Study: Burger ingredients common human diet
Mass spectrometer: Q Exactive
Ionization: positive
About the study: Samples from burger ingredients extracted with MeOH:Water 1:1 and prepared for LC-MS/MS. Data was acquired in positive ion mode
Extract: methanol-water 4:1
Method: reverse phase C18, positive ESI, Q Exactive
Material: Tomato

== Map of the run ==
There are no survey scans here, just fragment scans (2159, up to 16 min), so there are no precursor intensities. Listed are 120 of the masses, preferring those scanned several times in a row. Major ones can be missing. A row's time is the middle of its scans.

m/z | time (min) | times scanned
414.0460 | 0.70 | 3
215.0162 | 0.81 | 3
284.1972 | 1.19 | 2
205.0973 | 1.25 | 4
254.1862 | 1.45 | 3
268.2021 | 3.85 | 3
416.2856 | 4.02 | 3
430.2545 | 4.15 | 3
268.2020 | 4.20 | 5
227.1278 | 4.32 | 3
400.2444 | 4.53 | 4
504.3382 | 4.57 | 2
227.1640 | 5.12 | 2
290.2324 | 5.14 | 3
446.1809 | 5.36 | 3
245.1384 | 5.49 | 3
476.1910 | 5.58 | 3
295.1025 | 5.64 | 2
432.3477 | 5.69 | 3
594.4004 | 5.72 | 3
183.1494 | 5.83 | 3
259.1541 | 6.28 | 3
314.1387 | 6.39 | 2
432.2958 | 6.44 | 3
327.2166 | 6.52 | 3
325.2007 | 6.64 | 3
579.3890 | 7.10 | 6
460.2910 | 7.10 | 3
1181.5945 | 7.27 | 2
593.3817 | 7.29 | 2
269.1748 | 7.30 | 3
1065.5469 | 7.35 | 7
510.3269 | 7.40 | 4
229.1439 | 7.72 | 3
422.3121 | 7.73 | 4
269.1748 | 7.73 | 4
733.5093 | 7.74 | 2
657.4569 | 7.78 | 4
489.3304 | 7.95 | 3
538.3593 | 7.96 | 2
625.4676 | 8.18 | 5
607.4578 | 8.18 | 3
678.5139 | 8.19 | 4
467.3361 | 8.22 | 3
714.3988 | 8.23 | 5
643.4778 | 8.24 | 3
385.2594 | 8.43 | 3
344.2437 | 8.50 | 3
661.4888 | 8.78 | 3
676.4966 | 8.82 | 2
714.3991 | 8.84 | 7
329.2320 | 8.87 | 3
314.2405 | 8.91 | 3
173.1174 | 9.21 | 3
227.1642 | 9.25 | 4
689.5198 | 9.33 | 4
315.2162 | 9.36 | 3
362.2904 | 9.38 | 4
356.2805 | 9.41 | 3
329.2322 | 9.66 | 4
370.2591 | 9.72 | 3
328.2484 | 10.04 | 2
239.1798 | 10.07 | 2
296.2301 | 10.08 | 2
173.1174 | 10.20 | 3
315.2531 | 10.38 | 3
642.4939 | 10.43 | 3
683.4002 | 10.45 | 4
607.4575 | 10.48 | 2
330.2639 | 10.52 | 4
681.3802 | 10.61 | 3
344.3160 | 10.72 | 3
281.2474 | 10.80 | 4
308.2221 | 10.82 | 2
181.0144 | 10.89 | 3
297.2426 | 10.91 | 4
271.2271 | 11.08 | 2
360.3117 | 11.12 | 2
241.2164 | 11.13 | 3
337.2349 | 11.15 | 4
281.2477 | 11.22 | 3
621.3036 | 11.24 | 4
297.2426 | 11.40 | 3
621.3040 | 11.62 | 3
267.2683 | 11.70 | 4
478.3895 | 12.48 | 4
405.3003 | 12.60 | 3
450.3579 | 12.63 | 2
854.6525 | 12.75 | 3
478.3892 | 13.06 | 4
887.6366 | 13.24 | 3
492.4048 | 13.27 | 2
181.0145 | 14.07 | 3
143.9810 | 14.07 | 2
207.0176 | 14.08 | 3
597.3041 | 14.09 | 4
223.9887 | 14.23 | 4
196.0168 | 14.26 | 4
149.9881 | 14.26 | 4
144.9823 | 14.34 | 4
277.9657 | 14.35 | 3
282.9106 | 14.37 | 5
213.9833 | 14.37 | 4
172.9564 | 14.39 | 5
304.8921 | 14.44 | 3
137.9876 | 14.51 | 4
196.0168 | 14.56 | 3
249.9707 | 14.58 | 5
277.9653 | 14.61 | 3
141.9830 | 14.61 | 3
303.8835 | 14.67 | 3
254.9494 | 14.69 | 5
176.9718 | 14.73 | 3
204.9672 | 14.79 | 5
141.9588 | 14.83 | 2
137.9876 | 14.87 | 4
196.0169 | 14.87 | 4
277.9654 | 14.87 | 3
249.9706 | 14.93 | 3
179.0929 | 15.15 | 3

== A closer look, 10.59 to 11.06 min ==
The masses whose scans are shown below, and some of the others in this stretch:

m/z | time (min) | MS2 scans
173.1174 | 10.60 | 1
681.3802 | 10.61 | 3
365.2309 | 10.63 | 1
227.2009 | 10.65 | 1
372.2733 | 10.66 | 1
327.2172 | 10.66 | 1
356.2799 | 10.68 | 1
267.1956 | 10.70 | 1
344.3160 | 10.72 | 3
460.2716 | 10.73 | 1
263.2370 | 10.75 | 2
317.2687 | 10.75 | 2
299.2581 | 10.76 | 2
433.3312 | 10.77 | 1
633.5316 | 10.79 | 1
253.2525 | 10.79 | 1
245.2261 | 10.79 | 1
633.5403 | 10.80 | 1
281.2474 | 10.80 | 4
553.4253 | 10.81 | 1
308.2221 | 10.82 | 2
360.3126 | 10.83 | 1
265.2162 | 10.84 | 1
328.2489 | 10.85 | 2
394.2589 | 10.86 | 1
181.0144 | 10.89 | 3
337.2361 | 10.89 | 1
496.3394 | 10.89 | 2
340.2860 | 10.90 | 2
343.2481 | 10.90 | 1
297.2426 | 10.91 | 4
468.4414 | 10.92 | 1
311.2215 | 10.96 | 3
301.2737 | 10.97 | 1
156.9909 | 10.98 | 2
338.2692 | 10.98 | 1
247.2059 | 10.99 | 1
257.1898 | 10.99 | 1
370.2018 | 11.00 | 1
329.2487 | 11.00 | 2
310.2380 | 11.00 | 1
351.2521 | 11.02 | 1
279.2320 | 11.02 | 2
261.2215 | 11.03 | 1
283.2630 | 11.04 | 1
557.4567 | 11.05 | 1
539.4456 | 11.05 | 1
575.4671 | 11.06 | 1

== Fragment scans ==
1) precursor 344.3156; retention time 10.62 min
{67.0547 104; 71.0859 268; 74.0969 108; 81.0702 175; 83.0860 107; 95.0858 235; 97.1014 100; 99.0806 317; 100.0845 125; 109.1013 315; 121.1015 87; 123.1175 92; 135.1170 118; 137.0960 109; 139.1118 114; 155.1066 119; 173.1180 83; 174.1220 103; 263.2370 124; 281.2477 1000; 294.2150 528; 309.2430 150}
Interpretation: C20H42NO3+; most likely C20H38O3 as [M+NH4]+. No structure assigned. Estimated probability 0.88. Class: Fatty Acyls.
Peak assignments: 67.0547 C5H7+; 71.0859 C5H11+; 81.0702 C6H9+; 83.0860 C6H11+; 95.0858 C7H11+; 97.1014 C7H13+; 99.0806 C6H11O+; 109.1013 C8H13+; 123.1175 C9H15+; 135.1170 C10H15+; 137.0960 C9H13O+; 139.1118 C9H15O+; 155.1066 C9H15O2+; 173.1180 C9H17O3+; 263.2370 C18H31O+; 281.2477 C18H33O2+

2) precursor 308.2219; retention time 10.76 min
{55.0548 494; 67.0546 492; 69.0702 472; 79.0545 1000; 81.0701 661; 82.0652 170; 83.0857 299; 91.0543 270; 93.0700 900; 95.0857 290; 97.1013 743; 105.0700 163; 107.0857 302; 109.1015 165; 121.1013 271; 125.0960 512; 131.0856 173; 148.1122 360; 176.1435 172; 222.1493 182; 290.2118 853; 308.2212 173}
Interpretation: The ion is C18H30NO3+. Estimated probability 1.00.
Peak assignments: 55.0548 C4H7+; 67.0546 C5H7+; 69.0702 C5H9+; 79.0545 C6H7+; 81.0701 C6H9+; 82.0652 C5H8N+; 83.0857 C6H11+; 91.0543 C7H7+; 93.0700 C7H9+; 95.0857 C7H11+; 97.1013 C7H13+; 105.0700 C8H9+; 107.0857 C8H11+; 109.1015 C8H13+; 125.0960 C8H13O+; 131.0856 C10H11+; 148.1122 C10H14N+; 176.1435 C12H18N+; 222.1493 C13H20NO2+ (C5H10O lost); 290.2118 C18H28NO2+ (H2O lost); 308.2212 C18H30NO3+ (precursor)

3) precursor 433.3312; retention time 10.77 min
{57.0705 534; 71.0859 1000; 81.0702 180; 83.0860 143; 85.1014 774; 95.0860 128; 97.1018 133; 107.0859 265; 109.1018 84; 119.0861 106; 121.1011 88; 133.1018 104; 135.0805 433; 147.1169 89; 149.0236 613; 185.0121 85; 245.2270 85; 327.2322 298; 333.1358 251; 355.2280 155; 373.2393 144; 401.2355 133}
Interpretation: The ion is C27H45O4+. Estimated probability 0.99.
Peak assignments: 57.0705 C4H9+; 71.0859 C5H11+; 81.0702 C6H9+; 83.0860 C6H11+; 85.1014 C6H13+; 95.0860 C7H11+; 97.1018 C7H13+; 107.0859 C8H11+; 109.1018 C8H13+; 119.0861 C9H11+; 135.0805 C9H11O+; 147.1169 C11H15+; 149.0236 C8H5O3+; 245.2270 C18H29+

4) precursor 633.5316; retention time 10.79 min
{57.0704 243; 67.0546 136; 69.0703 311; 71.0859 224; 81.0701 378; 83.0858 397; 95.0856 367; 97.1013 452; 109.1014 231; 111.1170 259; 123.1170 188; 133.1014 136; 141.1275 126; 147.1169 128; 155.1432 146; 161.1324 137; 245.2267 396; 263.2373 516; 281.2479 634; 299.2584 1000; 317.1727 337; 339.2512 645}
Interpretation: Best ion formula, uncertain: C36H73O8+. Estimated probability 0.82.
Peak assignments: 57.0704 C4H9+; 67.0546 C5H7+; 69.0703 C5H9+; 71.0859 C5H11+; 81.0701 C6H9+; 83.0858 C6H11+; 95.0856 C7H11+; 97.1013 C7H13+; 109.1014 C8H13+; 111.1170 C8H15+; 123.1170 C9H15+; 141.1275 C9H17O+; 147.1169 C11H15+; 155.1432 C10H19O+; 161.1324 C12H17+; 245.2267 C18H29+; 263.2373 C18H31O+; 281.2479 C18H33O2+; 299.2584 C18H35O3+

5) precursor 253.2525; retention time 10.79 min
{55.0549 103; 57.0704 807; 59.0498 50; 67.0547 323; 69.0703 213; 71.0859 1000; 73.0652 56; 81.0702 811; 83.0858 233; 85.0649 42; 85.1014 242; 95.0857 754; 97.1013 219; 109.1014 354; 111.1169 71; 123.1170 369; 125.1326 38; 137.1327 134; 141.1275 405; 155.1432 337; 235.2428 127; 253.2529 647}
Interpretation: The ion is C17H33O+. Estimated probability 1.00. Class: Fatty Acyls.
Peak assignments: 55.0549 C4H7+; 57.0704 C4H9+; 59.0498 C3H7O+; 67.0547 C5H7+; 69.0703 C5H9+; 71.0859 C5H11+; 73.0652 C4H9O+; 81.0702 C6H9+; 83.0858 C6H11+; 85.0649 C5H9O+; 85.1014 C6H13+; 95.0857 C7H11+; 97.1013 C7H13+; 109.1014 C8H13+; 111.1169 C8H15+; 123.1170 C9H15+; 137.1327 C10H17+; 141.1275 C9H17O+; 155.1432 C10H19O+ (C7H14 lost); 235.2428 C17H31+ (H2O lost); 253.2529 C17H33O+ (precursor)

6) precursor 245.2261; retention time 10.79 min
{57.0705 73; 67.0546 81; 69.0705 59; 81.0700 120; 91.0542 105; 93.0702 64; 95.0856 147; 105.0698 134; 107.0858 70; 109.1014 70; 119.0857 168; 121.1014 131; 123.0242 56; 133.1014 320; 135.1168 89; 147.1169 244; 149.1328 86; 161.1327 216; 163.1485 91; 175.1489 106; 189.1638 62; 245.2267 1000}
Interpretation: The ion is C18H29+. Estimated probability 1.00.
Peak assignments: 57.0705 C4H9+; 67.0546 C5H7+; 69.0705 C5H9+; 81.0700 C6H9+; 91.0542 C7H7+; 93.0702 C7H9+; 95.0856 C7H11+; 105.0698 C8H9+; 107.0858 C8H11+; 109.1014 C8H13+; 119.0857 C9H11+; 135.1168 C10H15+; 147.1169 C11H15+ (C7H14 lost); 149.1328 C11H17+ (C7H12 lost); 161.1327 C12H17+ (C6H12 lost); 163.1485 C12H19+ (C6H10 lost); 175.1489 C13H19+ (C5H10 lost); 189.1638 C14H21+ (C4H8 lost); 245.2267 C18H29+ (precursor)

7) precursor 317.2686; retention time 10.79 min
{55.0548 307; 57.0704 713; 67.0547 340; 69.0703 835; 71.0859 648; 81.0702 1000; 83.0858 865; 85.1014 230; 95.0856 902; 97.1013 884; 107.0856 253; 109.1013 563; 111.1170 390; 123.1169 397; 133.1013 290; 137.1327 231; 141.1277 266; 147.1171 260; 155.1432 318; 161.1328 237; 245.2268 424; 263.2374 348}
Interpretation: Formula C18H36O4, ion [M+H]+. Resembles 9,10-Dihydroxystearic acid (CCCCCCCCC(O)C(O)CCCCCCCC(=O)O) but not peak for peak; possibly an isomer. Chain, branch and double-bond positions are not determined. Class: Lipids and lipid-like molecules / Fatty Acyls.
Peak assignments: 55.0548 C4H7+; 57.0704 C4H9+; 67.0547 C5H7+; 69.0703 C5H9+; 71.0859 C5H11+; 81.0702 C6H9+; 83.0858 C6H11+; 95.0856 C7H11+; 97.1013 C7H13+; 109.1013 C8H13+; 263.2374 C18H31O+ (3 H2O lost)

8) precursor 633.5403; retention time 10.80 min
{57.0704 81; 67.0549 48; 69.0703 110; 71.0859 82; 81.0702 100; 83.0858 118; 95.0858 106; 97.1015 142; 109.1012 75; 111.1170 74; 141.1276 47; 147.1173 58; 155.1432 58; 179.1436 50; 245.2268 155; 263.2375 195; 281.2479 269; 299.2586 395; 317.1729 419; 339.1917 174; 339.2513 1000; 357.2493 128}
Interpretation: Low-mass fragments fit 155.1432 C10H19O+, 147.1173 C11H15+, 111.1170 C8H15+, 109.1012 C8H13+, 97.1015 C7H13+, 95.0858 C7H11+, 83.0858 C6H11+, 81.0702 C6H9+, 71.0859 C5H11+, 69.0703 C5H9+, 57.0704 C4H9+.

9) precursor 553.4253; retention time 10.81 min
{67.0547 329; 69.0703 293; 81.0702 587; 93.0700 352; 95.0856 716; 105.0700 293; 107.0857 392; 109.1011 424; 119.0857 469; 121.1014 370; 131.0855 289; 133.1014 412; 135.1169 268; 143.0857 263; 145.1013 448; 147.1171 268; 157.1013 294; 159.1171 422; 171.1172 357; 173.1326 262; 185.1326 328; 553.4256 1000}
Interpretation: Best ion formula, uncertain: C36H57O4+. Estimated probability 0.52.
Peak assignments: 67.0547 C5H7+; 69.0703 C5H9+; 81.0702 C6H9+; 93.0700 C7H9+; 95.0856 C7H11+; 105.0700 C8H9+; 107.0857 C8H11+; 109.1011 C8H13+; 119.0857 C9H11+; 131.0855 C10H11+; 135.1169 C10H15+; 143.0857 C11H11+; 145.1013 C11H13+; 147.1171 C11H15+; 157.1013 C12H13+; 159.1171 C12H15+; 171.1172 C13H15+; 173.1326 C13H17+; 185.1326 C14H17+; 553.4256 C36H57O4+ (precursor)

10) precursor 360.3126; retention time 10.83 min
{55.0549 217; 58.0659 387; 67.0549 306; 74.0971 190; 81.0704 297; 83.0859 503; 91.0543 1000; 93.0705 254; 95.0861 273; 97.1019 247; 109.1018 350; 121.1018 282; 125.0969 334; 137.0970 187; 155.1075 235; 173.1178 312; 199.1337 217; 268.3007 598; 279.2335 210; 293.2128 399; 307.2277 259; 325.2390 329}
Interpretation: Low-mass fragments fit 173.1178 C9H17O3+, 109.1018 C8H13+, 97.1019 C7H13+, 95.0861 C7H11+, 93.0705 C7H9+, 91.0543 C7H7+, 83.0859 C6H11+, 81.0704 C6H9+, 74.0971 C4H12N+.

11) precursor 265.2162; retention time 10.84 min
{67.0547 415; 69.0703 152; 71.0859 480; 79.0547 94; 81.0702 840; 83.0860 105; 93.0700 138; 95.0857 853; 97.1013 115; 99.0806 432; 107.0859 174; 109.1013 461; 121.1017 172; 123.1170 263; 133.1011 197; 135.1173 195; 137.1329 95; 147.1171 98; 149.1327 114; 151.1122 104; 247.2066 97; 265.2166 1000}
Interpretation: The ion is C17H29O2+. Estimated probability 1.00. Class: Fatty Acyls.
Peak assignments: 67.0547 C5H7+; 69.0703 C5H9+; 71.0859 C5H11+; 79.0547 C6H7+; 81.0702 C6H9+; 83.0860 C6H11+; 93.0700 C7H9+; 95.0857 C7H11+; 97.1013 C7H13+; 99.0806 C6H11O+; 107.0859 C8H11+; 109.1013 C8H13+; 123.1170 C9H15+; 135.1173 C10H15+; 137.1329 C10H17+; 147.1171 C11H15+; 149.1327 C11H17+; 151.1122 C10H15O+; 247.2066 C17H27O+ (H2O lost); 265.2166 C17H29O2+ (precursor)

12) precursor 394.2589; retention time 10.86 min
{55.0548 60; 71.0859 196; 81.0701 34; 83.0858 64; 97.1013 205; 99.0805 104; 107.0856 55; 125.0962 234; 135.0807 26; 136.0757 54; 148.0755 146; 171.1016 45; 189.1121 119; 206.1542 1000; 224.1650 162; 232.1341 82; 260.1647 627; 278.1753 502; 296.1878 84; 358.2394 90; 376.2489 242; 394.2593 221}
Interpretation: The ion is C22H36NO5+. Estimated probability 0.99.
Peak assignments: 55.0548 C4H7+; 71.0859 C5H11+; 83.0858 C6H11+; 97.1013 C7H13+; 99.0805 C6H11O+; 107.0856 C8H11+; 125.0962 C8H13O+; 136.0757 C8H10NO+; 148.0755 C9H10NO+; 171.1016 C9H15O3+; 189.1121 C9H17O4+; 206.1542 C13H20NO+; 224.1650 C13H22NO2+; 232.1341 C14H18NO2+; 260.1647 C16H22NO2+; 278.1753 C16H24NO3+; 358.2394 C22H32NO3+ (2 H2O lost); 376.2489 C22H34NO4+ (H2O lost); 394.2593 C22H36NO5+ (precursor)

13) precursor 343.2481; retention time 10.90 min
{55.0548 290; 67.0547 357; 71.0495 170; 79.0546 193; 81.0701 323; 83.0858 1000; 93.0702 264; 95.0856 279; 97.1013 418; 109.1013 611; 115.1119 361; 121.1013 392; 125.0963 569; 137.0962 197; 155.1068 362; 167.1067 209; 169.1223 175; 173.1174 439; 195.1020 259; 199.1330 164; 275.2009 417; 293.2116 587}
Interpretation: The ion is C19H35O5+. This ion alone may not settle the call. Estimated probability 0.97.
Peak assignments: 55.0548 C4H7+; 67.0547 C5H7+; 71.0495 C4H7O+; 79.0546 C6H7+; 81.0701 C6H9+; 83.0858 C6H11+; 93.0702 C7H9+; 95.0856 C7H11+; 97.1013 C7H13+; 109.1013 C8H13+; 115.1119 C7H15O+; 125.0963 C8H13O+; 137.0962 C9H13O+; 155.1068 C9H15O2+; 167.1067 C10H15O2+; 169.1223 C10H17O2+; 173.1174 C9H17O3+; 199.1330 C11H19O3+; 275.2009 C18H27O2+; 293.2116 C18H29O3+

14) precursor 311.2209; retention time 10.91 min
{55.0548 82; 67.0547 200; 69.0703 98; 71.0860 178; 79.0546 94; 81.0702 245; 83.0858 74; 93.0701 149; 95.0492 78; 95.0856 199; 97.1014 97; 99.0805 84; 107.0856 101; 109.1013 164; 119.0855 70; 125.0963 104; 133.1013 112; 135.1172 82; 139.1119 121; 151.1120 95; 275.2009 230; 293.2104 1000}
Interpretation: The ion is C18H31O4+. Estimated probability 1.00.
Peak assignments: 55.0548 C4H7+; 67.0547 C5H7+; 69.0703 C5H9+; 71.0860 C5H11+; 79.0546 C6H7+; 81.0702 C6H9+; 83.0858 C6H11+; 93.0701 C7H9+; 95.0492 C6H7O+; 95.0856 C7H11+; 97.1014 C7H13+; 99.0805 C6H11O+; 107.0856 C8H11+; 109.1013 C8H13+; 119.0855 C9H11+; 125.0963 C8H13O+; 135.1172 C10H15+; 139.1119 C9H15O+; 151.1120 C10H15O+; 275.2009 C18H27O2+ (2 H2O lost)

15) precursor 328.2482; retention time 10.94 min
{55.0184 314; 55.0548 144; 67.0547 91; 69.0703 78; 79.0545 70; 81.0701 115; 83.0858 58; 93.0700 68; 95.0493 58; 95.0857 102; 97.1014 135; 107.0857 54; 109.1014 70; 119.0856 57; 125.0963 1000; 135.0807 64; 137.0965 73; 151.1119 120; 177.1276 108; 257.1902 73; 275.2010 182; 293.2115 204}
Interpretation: The ion is C18H34NO4+. Estimated probability 1.00.
Peak assignments: 55.0184 C3H3O+; 55.0548 C4H7+; 67.0547 C5H7+; 69.0703 C5H9+; 79.0545 C6H7+; 81.0701 C6H9+; 83.0858 C6H11+; 93.0700 C7H9+; 95.0493 C6H7O+; 95.0857 C7H11+; 97.1014 C7H13+; 107.0857 C8H11+; 109.1014 C8H13+; 119.0856 C9H11+; 125.0963 C8H13O+; 135.0807 C9H11O+; 137.0965 C9H13O+; 151.1119 C10H15O+; 177.1276 C12H17O+; 257.1902 C18H25O+; 275.2010 C18H27O2+ (2 H2O + NH3 lost); 293.2115 C18H29O3+ (H2O + NH3 lost)

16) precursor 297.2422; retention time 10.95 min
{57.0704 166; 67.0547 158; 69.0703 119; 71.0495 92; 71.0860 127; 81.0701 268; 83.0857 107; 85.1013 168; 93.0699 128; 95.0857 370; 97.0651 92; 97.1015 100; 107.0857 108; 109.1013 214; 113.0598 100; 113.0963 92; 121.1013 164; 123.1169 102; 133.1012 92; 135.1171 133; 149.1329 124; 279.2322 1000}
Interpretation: A weak lead: FA 18:2;O, C18H32O3, [M+H]+. Estimated probability 0.54.
Peak assignments: 57.0704 C4H9+; 67.0547 C5H7+; 69.0703 C5H9+; 71.0495 C4H7O+; 71.0860 C5H11+; 81.0701 C6H9+; 83.0857 C6H11+; 85.1013 C6H13+; 93.0699 C7H9+; 95.0857 C7H11+; 97.0651 C6H9O+; 97.1015 C7H13+; 107.0857 C8H11+; 109.1013 C8H13+; 113.0598 C6H9O2+; 113.0963 C7H13O+; 123.1169 C9H15+; 135.1171 C10H15+; 149.1329 C11H17+; 279.2322 C18H31O2+ (H2O lost)

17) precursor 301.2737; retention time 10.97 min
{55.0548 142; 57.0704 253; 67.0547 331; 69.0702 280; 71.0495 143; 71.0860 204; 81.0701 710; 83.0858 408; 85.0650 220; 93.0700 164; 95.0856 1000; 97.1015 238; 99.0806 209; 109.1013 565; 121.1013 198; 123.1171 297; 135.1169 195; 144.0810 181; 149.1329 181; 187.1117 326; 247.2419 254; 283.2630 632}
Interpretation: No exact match. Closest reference: MG 18:1 ([M+H]+ 357.2999), shifted by -56.0262 (-C3H4O). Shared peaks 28, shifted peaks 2. That gives C18H36O3 ([M+H]+). The link is tentative.
Peak assignments: 55.0548 C4H7+; 57.0704 C4H9+; 67.0547 C5H7+; 69.0702 C5H9+; 71.0495 C4H7O+; 71.0860 C5H11+; 81.0701 C6H9+; 83.0858 C6H11+; 85.0650 C5H9O+; 93.0700 C7H9+; 95.0856 C7H11+; 97.1015 C7H13+; 99.0806 C6H11O+; 109.1013 C8H13+; 123.1171 C9H15+; 135.1169 C10H15+; 149.1329 C11H17+; 247.2419 C18H31+ (3 H2O lost); 283.2630 C18H35O2+ (H2O lost)

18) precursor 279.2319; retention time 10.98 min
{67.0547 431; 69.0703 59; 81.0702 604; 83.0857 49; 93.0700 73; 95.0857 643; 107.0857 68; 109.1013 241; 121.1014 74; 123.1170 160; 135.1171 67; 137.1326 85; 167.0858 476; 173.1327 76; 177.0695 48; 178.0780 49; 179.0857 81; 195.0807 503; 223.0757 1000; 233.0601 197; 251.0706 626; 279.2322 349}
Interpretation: The ion is C18H31O2+. Some main peaks are unassigned, so the spectrum may be mixed.

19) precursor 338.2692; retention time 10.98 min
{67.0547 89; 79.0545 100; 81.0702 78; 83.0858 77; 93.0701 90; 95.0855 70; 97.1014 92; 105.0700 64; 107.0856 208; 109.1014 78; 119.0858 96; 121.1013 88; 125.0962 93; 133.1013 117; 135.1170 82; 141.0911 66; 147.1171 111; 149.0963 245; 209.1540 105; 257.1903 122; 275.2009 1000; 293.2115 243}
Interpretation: The ion is C20H36NO3+. Estimated probability 0.99.
Peak assignments: 67.0547 C5H7+; 79.0545 C6H7+; 81.0702 C6H9+; 83.0858 C6H11+; 93.0701 C7H9+; 95.0855 C7H11+; 97.1014 C7H13+; 105.0700 C8H9+; 107.0856 C8H11+; 109.1014 C8H13+; 119.0858 C9H11+; 125.0962 C8H13O+; 135.1170 C10H15+; 141.0911 C8H13O2+; 147.1171 C11H15+; 149.0963 C10H13O+; 209.1540 C13H21O2+; 257.1903 C18H25O+; 275.2009 C18H27O2+; 293.2115 C18H29O3+ (C2H7N lost)

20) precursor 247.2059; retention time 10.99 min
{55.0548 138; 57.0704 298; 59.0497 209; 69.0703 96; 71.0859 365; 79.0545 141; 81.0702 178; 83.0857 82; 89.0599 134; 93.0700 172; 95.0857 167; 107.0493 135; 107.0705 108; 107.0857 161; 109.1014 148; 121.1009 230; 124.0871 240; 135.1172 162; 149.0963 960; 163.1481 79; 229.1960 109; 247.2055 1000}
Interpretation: The ion is C17H27O+. Estimated probability 0.93.
Peak assignments: 55.0548 C4H7+; 57.0704 C4H9+; 59.0497 C3H7O+; 69.0703 C5H9+; 71.0859 C5H11+; 79.0545 C6H7+; 81.0702 C6H9+; 83.0857 C6H11+; 93.0700 C7H9+; 95.0857 C7H11+; 107.0493 C7H7O+; 107.0857 C8H11+; 109.1014 C8H13+; 135.1172 C10H15+; 149.0963 C10H13O+ (C7H14 lost); 163.1481 C12H19+ (C5H8O lost); 229.1960 C17H25+ (H2O lost); 247.2055 C17H27O+ (precursor)

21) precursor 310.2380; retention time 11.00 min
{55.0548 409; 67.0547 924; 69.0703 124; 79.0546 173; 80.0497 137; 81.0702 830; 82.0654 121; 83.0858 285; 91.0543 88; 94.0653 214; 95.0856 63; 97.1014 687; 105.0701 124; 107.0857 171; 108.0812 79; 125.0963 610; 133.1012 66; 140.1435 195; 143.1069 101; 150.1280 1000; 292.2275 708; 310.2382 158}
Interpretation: The ion is C18H32NO3+. Estimated probability 1.00.
Peak assignments: 55.0548 C4H7+; 67.0547 C5H7+; 69.0703 C5H9+; 79.0546 C6H7+; 80.0497 C5H6N+; 81.0702 C6H9+; 82.0654 C5H8N+; 83.0858 C6H11+; 91.0543 C7H7+; 94.0653 C6H8N+; 95.0856 C7H11+; 97.1014 C7H13+; 105.0701 C8H9+; 107.0857 C8H11+; 108.0812 C7H10N+; 125.0963 C8H13O+; 140.1435 C9H18N+; 143.1069 C8H15O2+; 150.1280 C10H16N+; 292.2275 C18H30NO2+ (H2O lost); 310.2382 C18H32NO3+ (precursor)

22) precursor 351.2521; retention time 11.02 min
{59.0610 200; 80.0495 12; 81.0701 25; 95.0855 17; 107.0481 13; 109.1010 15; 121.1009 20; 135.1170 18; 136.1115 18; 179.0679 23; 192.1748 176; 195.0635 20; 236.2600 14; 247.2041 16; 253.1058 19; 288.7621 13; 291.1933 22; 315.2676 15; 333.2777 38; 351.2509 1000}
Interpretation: Low-mass fragments fit 135.1170 C10H15+, 109.1010 C8H13+, 95.0855 C7H11+, 81.0701 C6H9+, 80.0495 C5H6N+, 59.0610 C2H7N2+.

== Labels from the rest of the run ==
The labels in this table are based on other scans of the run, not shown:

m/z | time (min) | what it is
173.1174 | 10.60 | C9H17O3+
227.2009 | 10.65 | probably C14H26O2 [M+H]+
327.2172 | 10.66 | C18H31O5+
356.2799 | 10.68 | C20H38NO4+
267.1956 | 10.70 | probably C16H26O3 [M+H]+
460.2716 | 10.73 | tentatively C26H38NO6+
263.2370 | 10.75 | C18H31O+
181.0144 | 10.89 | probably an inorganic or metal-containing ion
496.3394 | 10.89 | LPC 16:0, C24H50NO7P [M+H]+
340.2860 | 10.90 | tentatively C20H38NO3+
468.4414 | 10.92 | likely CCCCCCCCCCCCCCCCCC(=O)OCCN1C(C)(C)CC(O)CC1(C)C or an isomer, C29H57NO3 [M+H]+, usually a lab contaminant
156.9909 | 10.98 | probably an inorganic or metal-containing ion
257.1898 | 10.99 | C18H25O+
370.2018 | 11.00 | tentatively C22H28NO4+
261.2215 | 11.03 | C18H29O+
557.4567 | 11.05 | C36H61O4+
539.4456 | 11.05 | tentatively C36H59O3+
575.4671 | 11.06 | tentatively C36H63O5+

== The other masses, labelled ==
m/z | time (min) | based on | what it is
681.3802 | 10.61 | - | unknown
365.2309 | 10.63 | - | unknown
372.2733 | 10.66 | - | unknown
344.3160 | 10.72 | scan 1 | probably C20H38O3 [M+NH4]+
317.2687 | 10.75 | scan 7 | tentatively 9,10-Dihydroxystearic acid or an isomer, C18H36O4 [M+H]+
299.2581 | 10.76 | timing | probably [M+H-H2O]+ of the molecule that gives 317.2687 (tentatively 9,10-Dihydroxystearic acid or an isomer)
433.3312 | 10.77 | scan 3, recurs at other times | C27H45O4+ (perhaps background, or a peak's tail)
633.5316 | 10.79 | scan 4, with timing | probably [2M+H]+ of the molecule that gives 317.2687 (tentatively 9,10-Dihydroxystearic acid or an isomer)
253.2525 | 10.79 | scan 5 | C17H33O+
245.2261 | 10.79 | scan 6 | C18H29+
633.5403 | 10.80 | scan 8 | unknown
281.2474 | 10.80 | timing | probably [M+H-2H2O]+ of the molecule that gives 317.2687 (tentatively 9,10-Dihydroxystearic acid or an isomer)
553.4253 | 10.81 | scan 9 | tentatively C36H57O4+
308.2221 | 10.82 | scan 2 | C18H30NO3+
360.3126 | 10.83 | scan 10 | unknown
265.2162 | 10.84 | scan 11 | C17H29O2+
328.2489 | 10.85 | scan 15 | C18H34NO4+
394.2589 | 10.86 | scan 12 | C22H36NO5+
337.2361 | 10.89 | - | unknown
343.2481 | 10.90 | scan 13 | probably C19H35O5+
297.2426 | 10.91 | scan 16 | tentatively FA 18:2;O, C18H32O3 [M+H]+
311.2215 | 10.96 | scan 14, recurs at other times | C18H31O4+ (perhaps background, or a peak's tail)
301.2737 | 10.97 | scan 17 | probably C18H36O3 [M+H]+
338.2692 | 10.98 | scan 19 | C20H36NO3+
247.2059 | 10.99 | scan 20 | C17H27O+
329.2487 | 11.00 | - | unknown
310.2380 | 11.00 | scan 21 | C18H32NO3+
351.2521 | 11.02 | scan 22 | unknown
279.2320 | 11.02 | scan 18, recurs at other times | probably C18H31O2+ (the spectrum may be mixed) (perhaps background, or a peak's tail)
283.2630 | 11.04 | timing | probably [M+H-H2O]+ of the molecule that gives 301.2737 (C18H36O3)

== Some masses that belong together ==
- At 10.75 min, 4 masses probably come from one molecule, tentatively 9,10-Dihydroxystearic acid or an isomer (C18H36O4): 317.2687 [M+H]+, 299.2581 [M+H-H2O]+, 281.2474 [M+H-2H2O]+ and 633.5316 [2M+H]+.
- At 10.97 min, 2 masses probably come from one molecule, C18H36O3: 301.2737 [M+H]+ and 283.2630 [M+H-H2O]+.